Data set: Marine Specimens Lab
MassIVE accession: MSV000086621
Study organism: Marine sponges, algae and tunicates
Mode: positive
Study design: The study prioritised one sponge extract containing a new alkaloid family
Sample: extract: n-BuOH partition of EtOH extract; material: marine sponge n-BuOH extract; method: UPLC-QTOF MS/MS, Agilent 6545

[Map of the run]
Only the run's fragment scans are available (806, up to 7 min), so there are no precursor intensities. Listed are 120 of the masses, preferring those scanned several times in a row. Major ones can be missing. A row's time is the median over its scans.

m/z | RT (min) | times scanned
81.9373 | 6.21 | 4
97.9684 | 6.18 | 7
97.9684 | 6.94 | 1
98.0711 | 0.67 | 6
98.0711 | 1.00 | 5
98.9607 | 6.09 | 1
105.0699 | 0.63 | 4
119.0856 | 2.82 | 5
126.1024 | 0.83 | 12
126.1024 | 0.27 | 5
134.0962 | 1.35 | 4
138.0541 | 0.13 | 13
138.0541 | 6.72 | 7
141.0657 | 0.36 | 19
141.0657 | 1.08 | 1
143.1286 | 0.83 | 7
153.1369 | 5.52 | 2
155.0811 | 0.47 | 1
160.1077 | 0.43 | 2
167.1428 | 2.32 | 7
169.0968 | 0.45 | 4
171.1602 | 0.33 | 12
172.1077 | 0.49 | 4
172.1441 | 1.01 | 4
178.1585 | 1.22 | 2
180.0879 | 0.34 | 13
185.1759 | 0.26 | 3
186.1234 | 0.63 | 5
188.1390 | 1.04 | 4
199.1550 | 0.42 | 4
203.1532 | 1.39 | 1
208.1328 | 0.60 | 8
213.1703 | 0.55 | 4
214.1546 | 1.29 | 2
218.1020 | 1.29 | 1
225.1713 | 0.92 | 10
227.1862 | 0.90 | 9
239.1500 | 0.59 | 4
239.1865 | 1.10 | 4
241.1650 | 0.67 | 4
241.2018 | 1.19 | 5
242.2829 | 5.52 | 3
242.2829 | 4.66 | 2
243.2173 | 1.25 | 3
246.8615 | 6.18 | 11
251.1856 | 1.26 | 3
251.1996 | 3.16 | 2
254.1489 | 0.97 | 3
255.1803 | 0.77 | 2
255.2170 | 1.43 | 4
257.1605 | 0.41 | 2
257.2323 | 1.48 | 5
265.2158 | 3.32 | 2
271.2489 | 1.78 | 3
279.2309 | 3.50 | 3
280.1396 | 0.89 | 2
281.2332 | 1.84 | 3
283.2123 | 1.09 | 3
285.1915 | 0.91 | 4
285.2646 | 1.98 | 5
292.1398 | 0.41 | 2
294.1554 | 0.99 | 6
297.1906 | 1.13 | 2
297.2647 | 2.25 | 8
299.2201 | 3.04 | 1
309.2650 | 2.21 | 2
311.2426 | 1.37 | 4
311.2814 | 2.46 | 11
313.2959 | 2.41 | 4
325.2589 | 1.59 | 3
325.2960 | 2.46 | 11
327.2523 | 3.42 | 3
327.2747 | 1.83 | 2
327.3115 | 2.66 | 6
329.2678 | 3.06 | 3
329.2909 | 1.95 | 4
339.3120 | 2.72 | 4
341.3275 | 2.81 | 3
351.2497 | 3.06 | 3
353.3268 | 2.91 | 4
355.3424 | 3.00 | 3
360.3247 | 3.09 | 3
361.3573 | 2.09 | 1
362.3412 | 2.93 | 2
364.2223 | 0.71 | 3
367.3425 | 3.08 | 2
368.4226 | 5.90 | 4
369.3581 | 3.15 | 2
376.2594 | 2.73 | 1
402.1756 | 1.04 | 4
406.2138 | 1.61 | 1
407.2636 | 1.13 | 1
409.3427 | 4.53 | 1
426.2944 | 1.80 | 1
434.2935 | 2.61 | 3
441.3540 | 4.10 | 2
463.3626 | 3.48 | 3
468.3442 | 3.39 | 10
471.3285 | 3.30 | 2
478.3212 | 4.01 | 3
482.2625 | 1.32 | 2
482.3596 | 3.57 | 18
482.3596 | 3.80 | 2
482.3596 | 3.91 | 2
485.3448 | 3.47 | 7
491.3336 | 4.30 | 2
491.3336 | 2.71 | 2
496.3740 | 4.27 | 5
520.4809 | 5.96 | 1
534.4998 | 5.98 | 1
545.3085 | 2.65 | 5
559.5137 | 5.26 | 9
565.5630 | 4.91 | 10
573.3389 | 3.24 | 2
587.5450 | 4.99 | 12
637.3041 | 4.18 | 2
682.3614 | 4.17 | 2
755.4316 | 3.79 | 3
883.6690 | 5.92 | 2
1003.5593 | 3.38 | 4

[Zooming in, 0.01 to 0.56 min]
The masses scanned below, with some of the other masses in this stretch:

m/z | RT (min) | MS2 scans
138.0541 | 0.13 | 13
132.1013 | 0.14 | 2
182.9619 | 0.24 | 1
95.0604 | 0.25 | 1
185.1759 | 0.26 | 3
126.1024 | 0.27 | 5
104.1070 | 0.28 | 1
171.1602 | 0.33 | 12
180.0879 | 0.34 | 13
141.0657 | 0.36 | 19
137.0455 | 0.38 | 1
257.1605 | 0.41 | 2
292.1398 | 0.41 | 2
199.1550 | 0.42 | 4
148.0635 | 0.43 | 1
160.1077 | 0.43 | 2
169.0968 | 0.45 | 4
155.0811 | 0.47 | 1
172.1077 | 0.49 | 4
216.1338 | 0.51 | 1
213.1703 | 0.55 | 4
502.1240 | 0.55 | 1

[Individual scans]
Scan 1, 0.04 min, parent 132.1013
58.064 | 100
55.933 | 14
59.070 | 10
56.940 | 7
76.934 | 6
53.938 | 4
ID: Likely formula C6H13NO2 ([M+H]+, ion C6H14NO2+). Confidence 0.73. Likely class: Carboxylic acids and derivatives.
Peaks: m/z 58.064 C3H8N+ (C3H6O2 lost)

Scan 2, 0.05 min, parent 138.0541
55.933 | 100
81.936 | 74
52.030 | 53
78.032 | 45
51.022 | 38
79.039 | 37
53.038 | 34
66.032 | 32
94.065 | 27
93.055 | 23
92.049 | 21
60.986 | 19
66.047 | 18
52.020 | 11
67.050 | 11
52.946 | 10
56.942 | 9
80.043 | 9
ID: Ion formula C7H8NO2+; adduct and structure open. Much of the strong signal is not assigned to this ion.

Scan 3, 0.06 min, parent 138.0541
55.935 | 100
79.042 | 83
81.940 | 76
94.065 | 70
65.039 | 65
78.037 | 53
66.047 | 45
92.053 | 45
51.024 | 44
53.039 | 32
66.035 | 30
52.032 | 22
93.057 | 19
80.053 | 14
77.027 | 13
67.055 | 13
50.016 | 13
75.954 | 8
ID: Ion formula C7H8NO2+; adduct and structure open. Confidence 0.98. Likely class: Pyridines and derivatives. A better scan would help confirm this.
Peaks: m/z 94.065 C6H8N+ (CO2 lost); m/z 67.055 C5H7+ (C2HNO2 lost); m/z 66.035 C4H4N+ (C3H4O2 lost); m/z 65.039 C5H5+ (C2H3NO2 lost); m/z 53.039 C4H5+ (C3H3NO2 lost); m/z 51.024 C4H3+ (C3H5NO2 lost)

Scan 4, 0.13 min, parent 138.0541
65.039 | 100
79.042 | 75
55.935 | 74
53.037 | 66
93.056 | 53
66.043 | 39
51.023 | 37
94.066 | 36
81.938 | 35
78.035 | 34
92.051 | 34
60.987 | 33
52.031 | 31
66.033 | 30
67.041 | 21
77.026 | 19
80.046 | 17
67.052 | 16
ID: Ion formula C7H8NO2+; adduct and structure open. Confidence 1.00. Likely class: Pyridines and derivatives.
Peaks: m/z 94.066 C6H8N+ (CO2 lost); m/z 78.035 C5H4N+ (C2H4O2 lost); m/z 66.033 C4H4N+ (C3H4O2 lost); m/z 65.039 C5H5+ (C2H3NO2 lost); m/z 53.037 C4H5+ (C3H3NO2 lost); m/z 51.023 C4H3+ (C3H5NO2 lost)

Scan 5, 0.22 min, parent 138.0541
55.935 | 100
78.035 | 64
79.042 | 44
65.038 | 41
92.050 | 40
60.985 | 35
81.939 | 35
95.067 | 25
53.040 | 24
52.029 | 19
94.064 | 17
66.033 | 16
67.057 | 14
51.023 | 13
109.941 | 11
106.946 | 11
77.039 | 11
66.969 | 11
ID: Ion formula C7H8NO2+; adduct and structure open. Much of the strong signal is not assigned to this ion.

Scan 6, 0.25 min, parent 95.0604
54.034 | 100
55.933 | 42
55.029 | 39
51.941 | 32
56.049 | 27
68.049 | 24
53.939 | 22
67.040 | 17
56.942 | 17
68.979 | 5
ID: Ion formula C5H7N2+; adduct and structure open. Confidence 0.99.
Peaks: m/z 68.049 C4H6N+ (HCN lost); m/z 56.049 C3H6N+ (C2HN lost); m/z 55.029 C2H3N2+ (C3H4 lost); m/z 54.034 C3H4N+ (C2H3N lost)

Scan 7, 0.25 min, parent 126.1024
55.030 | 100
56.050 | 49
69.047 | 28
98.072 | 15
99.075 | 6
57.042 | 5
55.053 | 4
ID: Likely formula C6H11N3 ([M+H]+, ion C6H12N3+). Confidence 0.98.
Peaks: m/z 98.072 C4H8N3+ (C2H4 lost); m/z 56.050 C3H6N+ (C3H6N2 lost); m/z 55.053 C4H7+ (C2H5N3 lost); m/z 55.030 C2H3N2+ (C4H9N lost)
Possible structures for C6H11N3 [M+H]+ (probability): 1,2,3,5,6,7-hexahydroimidazo[1,2-a]pyrimidine, C1CN=C2NCCN2C1 8%; 1,4-diazepane-1-carbonitrile, N#CN1CCCNCC1 4%; other 88%

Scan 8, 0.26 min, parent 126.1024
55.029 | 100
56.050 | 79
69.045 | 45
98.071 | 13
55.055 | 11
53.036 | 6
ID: Likely formula C6H11N3 ([M+H]+, ion C6H12N3+). Confidence 0.98.
Peaks: m/z 98.071 C4H8N3+ (C2H4 lost); m/z 69.045 C3H5N2+ (C3H7N lost); m/z 56.050 C3H6N+ (C3H6N2 lost); m/z 55.055 C4H7+ (C2H5N3 lost); m/z 55.029 C2H3N2+ (C4H9N lost)
Possible structures for C6H11N3 [M+H]+ (probability): 1,2,3,5,6,7-hexahydroimidazo[1,2-a]pyrimidine, C1CN=C2NCCN2C1 8%; 1,4-diazepane-1-carbonitrile, N#CN1CCCNCC1 4%; other 88%

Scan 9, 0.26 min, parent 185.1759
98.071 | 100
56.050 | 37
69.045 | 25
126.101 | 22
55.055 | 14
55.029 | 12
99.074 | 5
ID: Likely formula C9H20N4 ([M+H]+, ion C9H21N4+). Confidence 0.88.
Peaks: m/z 98.071 C4H8N3+ (C5H13N lost); m/z 69.045 C3H5N2+; m/z 56.050 C3H6N+; m/z 55.055 C4H7+; m/z 55.029 C2H3N2+

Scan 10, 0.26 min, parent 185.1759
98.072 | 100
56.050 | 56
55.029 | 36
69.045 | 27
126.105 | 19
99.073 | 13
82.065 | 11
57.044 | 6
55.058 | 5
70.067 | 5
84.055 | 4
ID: Likely formula C9H20N4 ([M+H]+, ion C9H21N4+). Confidence 0.88.
Peaks: m/z 98.072 C4H8N3+ (C5H13N lost); m/z 84.055 C3H6N3+; m/z 82.065 C5H8N+; m/z 69.045 C3H5N2+; m/z 57.044 C2H5N2+; m/z 56.050 C3H6N+; m/z 55.029 C2H3N2+

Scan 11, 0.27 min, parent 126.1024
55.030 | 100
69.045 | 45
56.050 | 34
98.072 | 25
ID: Likely formula C6H11N3 ([M+H]+, ion C6H12N3+). Confidence 0.98.
Peaks: m/z 98.072 C4H8N3+ (C2H4 lost); m/z 69.045 C3H5N2+ (C3H7N lost); m/z 56.050 C3H6N+ (C3H6N2 lost); m/z 55.030 C2H3N2+ (C4H9N lost)
Possible structures for C6H11N3 [M+H]+ (probability): 1,2,3,5,6,7-hexahydroimidazo[1,2-a]pyrimidine, C1CN=C2NCCN2C1 8%; 1,4-diazepane-1-carbonitrile, N#CN1CCCNCC1 4%; other 88%

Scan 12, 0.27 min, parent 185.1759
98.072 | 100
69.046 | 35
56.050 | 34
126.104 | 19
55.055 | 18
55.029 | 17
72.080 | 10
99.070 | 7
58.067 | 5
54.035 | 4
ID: Likely formula C9H20N4 ([M+H]+, ion C9H21N4+). Confidence 0.88.
Peaks: m/z 98.072 C4H8N3+ (C5H13N lost); m/z 72.080 C4H10N+; m/z 69.046 C3H5N2+; m/z 56.050 C3H6N+; m/z 55.055 C4H7+; m/z 55.029 C2H3N2+; m/z 54.035 C3H4N+

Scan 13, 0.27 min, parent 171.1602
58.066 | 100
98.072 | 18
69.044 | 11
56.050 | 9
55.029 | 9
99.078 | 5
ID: Likely formula C8H18N4 ([M+H]+, ion C8H19N4+). Confidence 0.99.
Peaks: m/z 98.072 C4H8N3+ (C4H11N lost); m/z 69.044 C3H5N2+; m/z 58.066 C3H8N+; m/z 56.050 C3H6N+; m/z 55.029 C2H3N2+
Possible structures for C8H18N4 [M+H]+ (probability): CN(C)CCCNC1=NCCN1 30%; CN(C)CCCN1CCN=C1N (in silico) 6%; other 64%

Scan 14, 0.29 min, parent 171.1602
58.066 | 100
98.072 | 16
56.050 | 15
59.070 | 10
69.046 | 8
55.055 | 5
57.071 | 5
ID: Likely formula C8H18N4 ([M+H]+, ion C8H19N4+). Confidence 0.99.
Peaks: m/z 98.072 C4H8N3+ (C4H11N lost); m/z 69.046 C3H5N2+; m/z 58.066 C3H8N+; m/z 57.071 C4H9+; m/z 56.050 C3H6N+; m/z 55.055 C4H7+
Possible structures for C8H18N4 [M+H]+ (probability): CN(C)CCCNC1=NCCN1 30%; CN(C)CCCN1CCN=C1N (in silico) 6%; other 64%

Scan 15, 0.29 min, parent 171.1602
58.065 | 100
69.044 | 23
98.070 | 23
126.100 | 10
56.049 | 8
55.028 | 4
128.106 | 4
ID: Likely formula C8H18N4 ([M+H]+, ion C8H19N4+). Confidence 0.99.
Peaks: m/z 98.070 C4H8N3+ (C4H11N lost); m/z 69.044 C3H5N2+; m/z 58.065 C3H8N+; m/z 56.049 C3H6N+; m/z 55.028 C2H3N2+
Possible structures for C8H18N4 [M+H]+ (probability): CN(C)CCCNC1=NCCN1 30%; CN(C)CCCN1CCN=C1N (in silico) 6%; other 64%

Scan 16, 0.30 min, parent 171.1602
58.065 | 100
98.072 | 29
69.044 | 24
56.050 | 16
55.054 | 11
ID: Likely formula C8H18N4 ([M+H]+, ion C8H19N4+). Confidence 0.99.
Peaks: m/z 98.072 C4H8N3+ (C4H11N lost); m/z 69.044 C3H5N2+; m/z 58.065 C3H8N+; m/z 56.050 C3H6N+; m/z 55.054 C4H7+
Possible structures for C8H18N4 [M+H]+ (probability): CN(C)CCCNC1=NCCN1 30%; CN(C)CCCN1CCN=C1N (in silico) 6%; other 64%

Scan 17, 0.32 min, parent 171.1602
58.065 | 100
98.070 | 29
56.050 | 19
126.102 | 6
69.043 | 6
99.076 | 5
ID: Likely formula C8H18N4 ([M+H]+, ion C8H19N4+). Confidence 0.98.
Peaks: m/z 126.102 C6H12N3+ (C2H7N lost); m/z 98.070 C4H8N3+ (C4H11N lost); m/z 58.065 C3H8N+; m/z 56.050 C3H6N+
Possible structures for C8H18N4 [M+H]+ (probability): CN(C)CCCNC1=NCCN1 30%; CN(C)CCCN1CCN=C1N (in silico) 6%; other 64%

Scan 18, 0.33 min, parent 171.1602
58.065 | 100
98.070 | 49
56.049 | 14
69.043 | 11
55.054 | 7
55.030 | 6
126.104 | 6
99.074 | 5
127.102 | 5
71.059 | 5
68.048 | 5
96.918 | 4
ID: Likely formula C8H18N4 ([M+H]+, ion C8H19N4+). Confidence 0.98.
Peaks: m/z 126.104 C6H12N3+ (C2H7N lost); m/z 98.070 C4H8N3+ (C4H11N lost); m/z 69.043 C3H5N2+; m/z 68.048 C4H6N+; m/z 58.065 C3H8N+; m/z 56.049 C3H6N+; m/z 55.054 C4H7+; m/z 55.030 C2H3N2+
Possible structures for C8H18N4 [M+H]+ (probability): CN(C)CCCNC1=NCCN1 30%; CN(C)CCCN1CCN=C1N (in silico) 6%; other 64%

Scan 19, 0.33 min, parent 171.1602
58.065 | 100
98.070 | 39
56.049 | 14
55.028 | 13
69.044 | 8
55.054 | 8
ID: Likely formula C8H18N4 ([M+H]+, ion C8H19N4+). Confidence 0.99.
Peaks: m/z 69.044 C3H5N2+; m/z 58.065 C3H8N+; m/z 56.049 C3H6N+; m/z 55.054 C4H7+; m/z 55.028 C2H3N2+
Possible structures for C8H18N4 [M+H]+ (probability): CN(C)CCCNC1=NCCN1 30%; CN(C)CCCN1CCN=C1N (in silico) 6%; other 64%

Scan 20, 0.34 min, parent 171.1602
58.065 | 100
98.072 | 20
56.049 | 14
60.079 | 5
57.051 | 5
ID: Likely formula C8H18N4 ([M+H]+, ion C8H19N4+). Confidence 0.97.
Peaks: m/z 98.072 C4H8N3+ (C4H11N lost); m/z 58.065 C3H8N+; m/z 56.049 C3H6N+
Possible structures for C8H18N4 [M+H]+ (probability): CN(C)CCCNC1=NCCN1 30%; CN(C)CCCN1CCN=C1N (in silico) 6%; other 64%

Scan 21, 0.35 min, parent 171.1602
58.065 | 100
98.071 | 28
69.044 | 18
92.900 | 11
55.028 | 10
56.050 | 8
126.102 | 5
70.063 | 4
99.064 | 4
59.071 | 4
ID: Likely formula C8H18N4 ([M+H]+, ion C8H19N4+). Confidence 0.97.
Peaks: m/z 126.102 C6H12N3+ (C2H7N lost); m/z 98.071 C4H8N3+ (C4H11N lost); m/z 69.044 C3H5N2+; m/z 58.065 C3H8N+; m/z 56.050 C3H6N+; m/z 55.028 C2H3N2+
Possible structures for C8H18N4 [M+H]+ (probability): CN(C)CCCNC1=NCCN1 30%; CN(C)CCCN1CCN=C1N (in silico) 6%; other 64%

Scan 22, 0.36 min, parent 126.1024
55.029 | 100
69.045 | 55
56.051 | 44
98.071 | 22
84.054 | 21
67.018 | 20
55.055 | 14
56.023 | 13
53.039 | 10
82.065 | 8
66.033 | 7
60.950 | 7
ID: Likely formula C6H11N3 ([M+H]+, ion C6H12N3+). Confidence 0.95.
Peaks: m/z 98.071 C4H8N3+ (C2H4 lost); m/z 82.065 C5H8N+ (CH4N2 lost); m/z 69.045 C3H5N2+ (C3H7N lost); m/z 66.033 C4H4N+ (C2H8N2 lost); m/z 55.055 C4H7+ (C2H5N3 lost); m/z 55.029 C2H3N2+ (C4H9N lost); m/z 53.039 C4H5+ (C2H7N3 lost)
Possible structures for C6H11N3 [M+H]+ (probability): 1,2,3,5,6,7-hexahydroimidazo[1,2-a]pyrimidine, C1CN=C2NCCN2C1 8%; 1,4-diazepane-1-carbonitrile, N#CN1CCCNCC1 4%; other 88%

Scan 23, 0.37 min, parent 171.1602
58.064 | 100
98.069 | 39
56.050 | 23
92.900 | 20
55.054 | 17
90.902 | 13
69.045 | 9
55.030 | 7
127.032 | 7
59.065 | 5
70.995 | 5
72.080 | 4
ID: Ion formula probably C8H19N4+. Another ion of the same compound would help confirm this. Confidence 0.82.
Peaks: m/z 72.080 C4H10N+ (C4H9N3 lost); m/z 69.045 C3H5N2+; m/z 58.064 C3H8N+; m/z 56.050 C3H6N+; m/z 55.054 C4H7+; m/z 55.030 C2H3N2+

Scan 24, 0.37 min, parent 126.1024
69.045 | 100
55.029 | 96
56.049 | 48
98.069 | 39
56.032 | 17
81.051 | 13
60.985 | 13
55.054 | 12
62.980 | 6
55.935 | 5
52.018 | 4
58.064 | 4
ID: Likely formula C6H11N3 ([M+H]+, ion C6H12N3+). Confidence 0.97.
Peaks: m/z 69.045 C3H5N2+ (C3H7N lost); m/z 58.064 C3H8N+ (C3H4N2 lost); m/z 56.049 C3H6N+ (C3H6N2 lost); m/z 55.054 C4H7+ (C2H5N3 lost); m/z 55.029 C2H3N2+ (C4H9N lost); m/z 52.018 C3H2N+ (C3H10N2 lost)
Possible structures for C6H11N3 [M+H]+ (probability): 1,2,3,5,6,7-hexahydroimidazo[1,2-a]pyrimidine, C1CN=C2NCCN2C1 8%; 1,4-diazepane-1-carbonitrile, N#CN1CCCNCC1 4%; other 88%

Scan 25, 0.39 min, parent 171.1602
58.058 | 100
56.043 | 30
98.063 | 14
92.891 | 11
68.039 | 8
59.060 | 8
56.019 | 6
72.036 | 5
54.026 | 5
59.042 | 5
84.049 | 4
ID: Ion formula C8H19N4+; adduct and structure open. A better scan would help confirm this. Much of the strong signal is not assigned to this ion.

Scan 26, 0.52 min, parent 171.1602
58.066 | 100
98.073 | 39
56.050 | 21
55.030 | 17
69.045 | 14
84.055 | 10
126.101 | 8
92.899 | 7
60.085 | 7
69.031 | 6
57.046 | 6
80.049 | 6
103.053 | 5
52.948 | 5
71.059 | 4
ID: Likely formula C8H18N4 ([M+H]+, ion C8H19N4+). Confidence 0.96.
Peaks: m/z 84.055 C3H6N3+ (C5H13N lost); m/z 80.049 C5H6N+; m/z 71.059 C3H7N2+; m/z 69.045 C3H5N2+; m/z 58.066 C3H8N+; m/z 57.046 C2H5N2+; m/z 56.050 C3H6N+; m/z 55.030 C2H3N2+
Possible structures for C8H18N4 [M+H]+ (probability): CN(C)CCCNC1=NCCN1 30%; CN(C)CCCN1CCN=C1N (in silico) 6%; other 64%

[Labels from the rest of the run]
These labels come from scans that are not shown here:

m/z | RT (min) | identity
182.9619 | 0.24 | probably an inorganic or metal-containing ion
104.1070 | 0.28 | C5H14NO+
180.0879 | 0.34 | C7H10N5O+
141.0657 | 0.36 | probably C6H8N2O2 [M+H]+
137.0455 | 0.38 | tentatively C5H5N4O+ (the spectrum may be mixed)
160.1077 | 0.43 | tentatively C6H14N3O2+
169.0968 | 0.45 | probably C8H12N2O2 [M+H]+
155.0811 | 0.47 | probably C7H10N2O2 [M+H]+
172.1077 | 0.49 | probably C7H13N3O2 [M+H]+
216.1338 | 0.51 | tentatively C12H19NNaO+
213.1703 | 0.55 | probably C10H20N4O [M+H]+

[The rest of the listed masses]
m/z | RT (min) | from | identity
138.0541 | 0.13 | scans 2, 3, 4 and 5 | probably C7H8NO2+ (the spectrum may be mixed)
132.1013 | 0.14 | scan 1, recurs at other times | probably C6H13NO2 [M+H]+ (perhaps background, or a peak's tail)
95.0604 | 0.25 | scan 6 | C5H7N2+
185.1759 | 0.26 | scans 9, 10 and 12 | probably C9H20N4 [M+H]+
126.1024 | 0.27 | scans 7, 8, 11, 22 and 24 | probably C6H11N3 [M+H]+
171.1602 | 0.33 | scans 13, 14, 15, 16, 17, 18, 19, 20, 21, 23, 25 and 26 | probably C8H18N4 [M+H]+
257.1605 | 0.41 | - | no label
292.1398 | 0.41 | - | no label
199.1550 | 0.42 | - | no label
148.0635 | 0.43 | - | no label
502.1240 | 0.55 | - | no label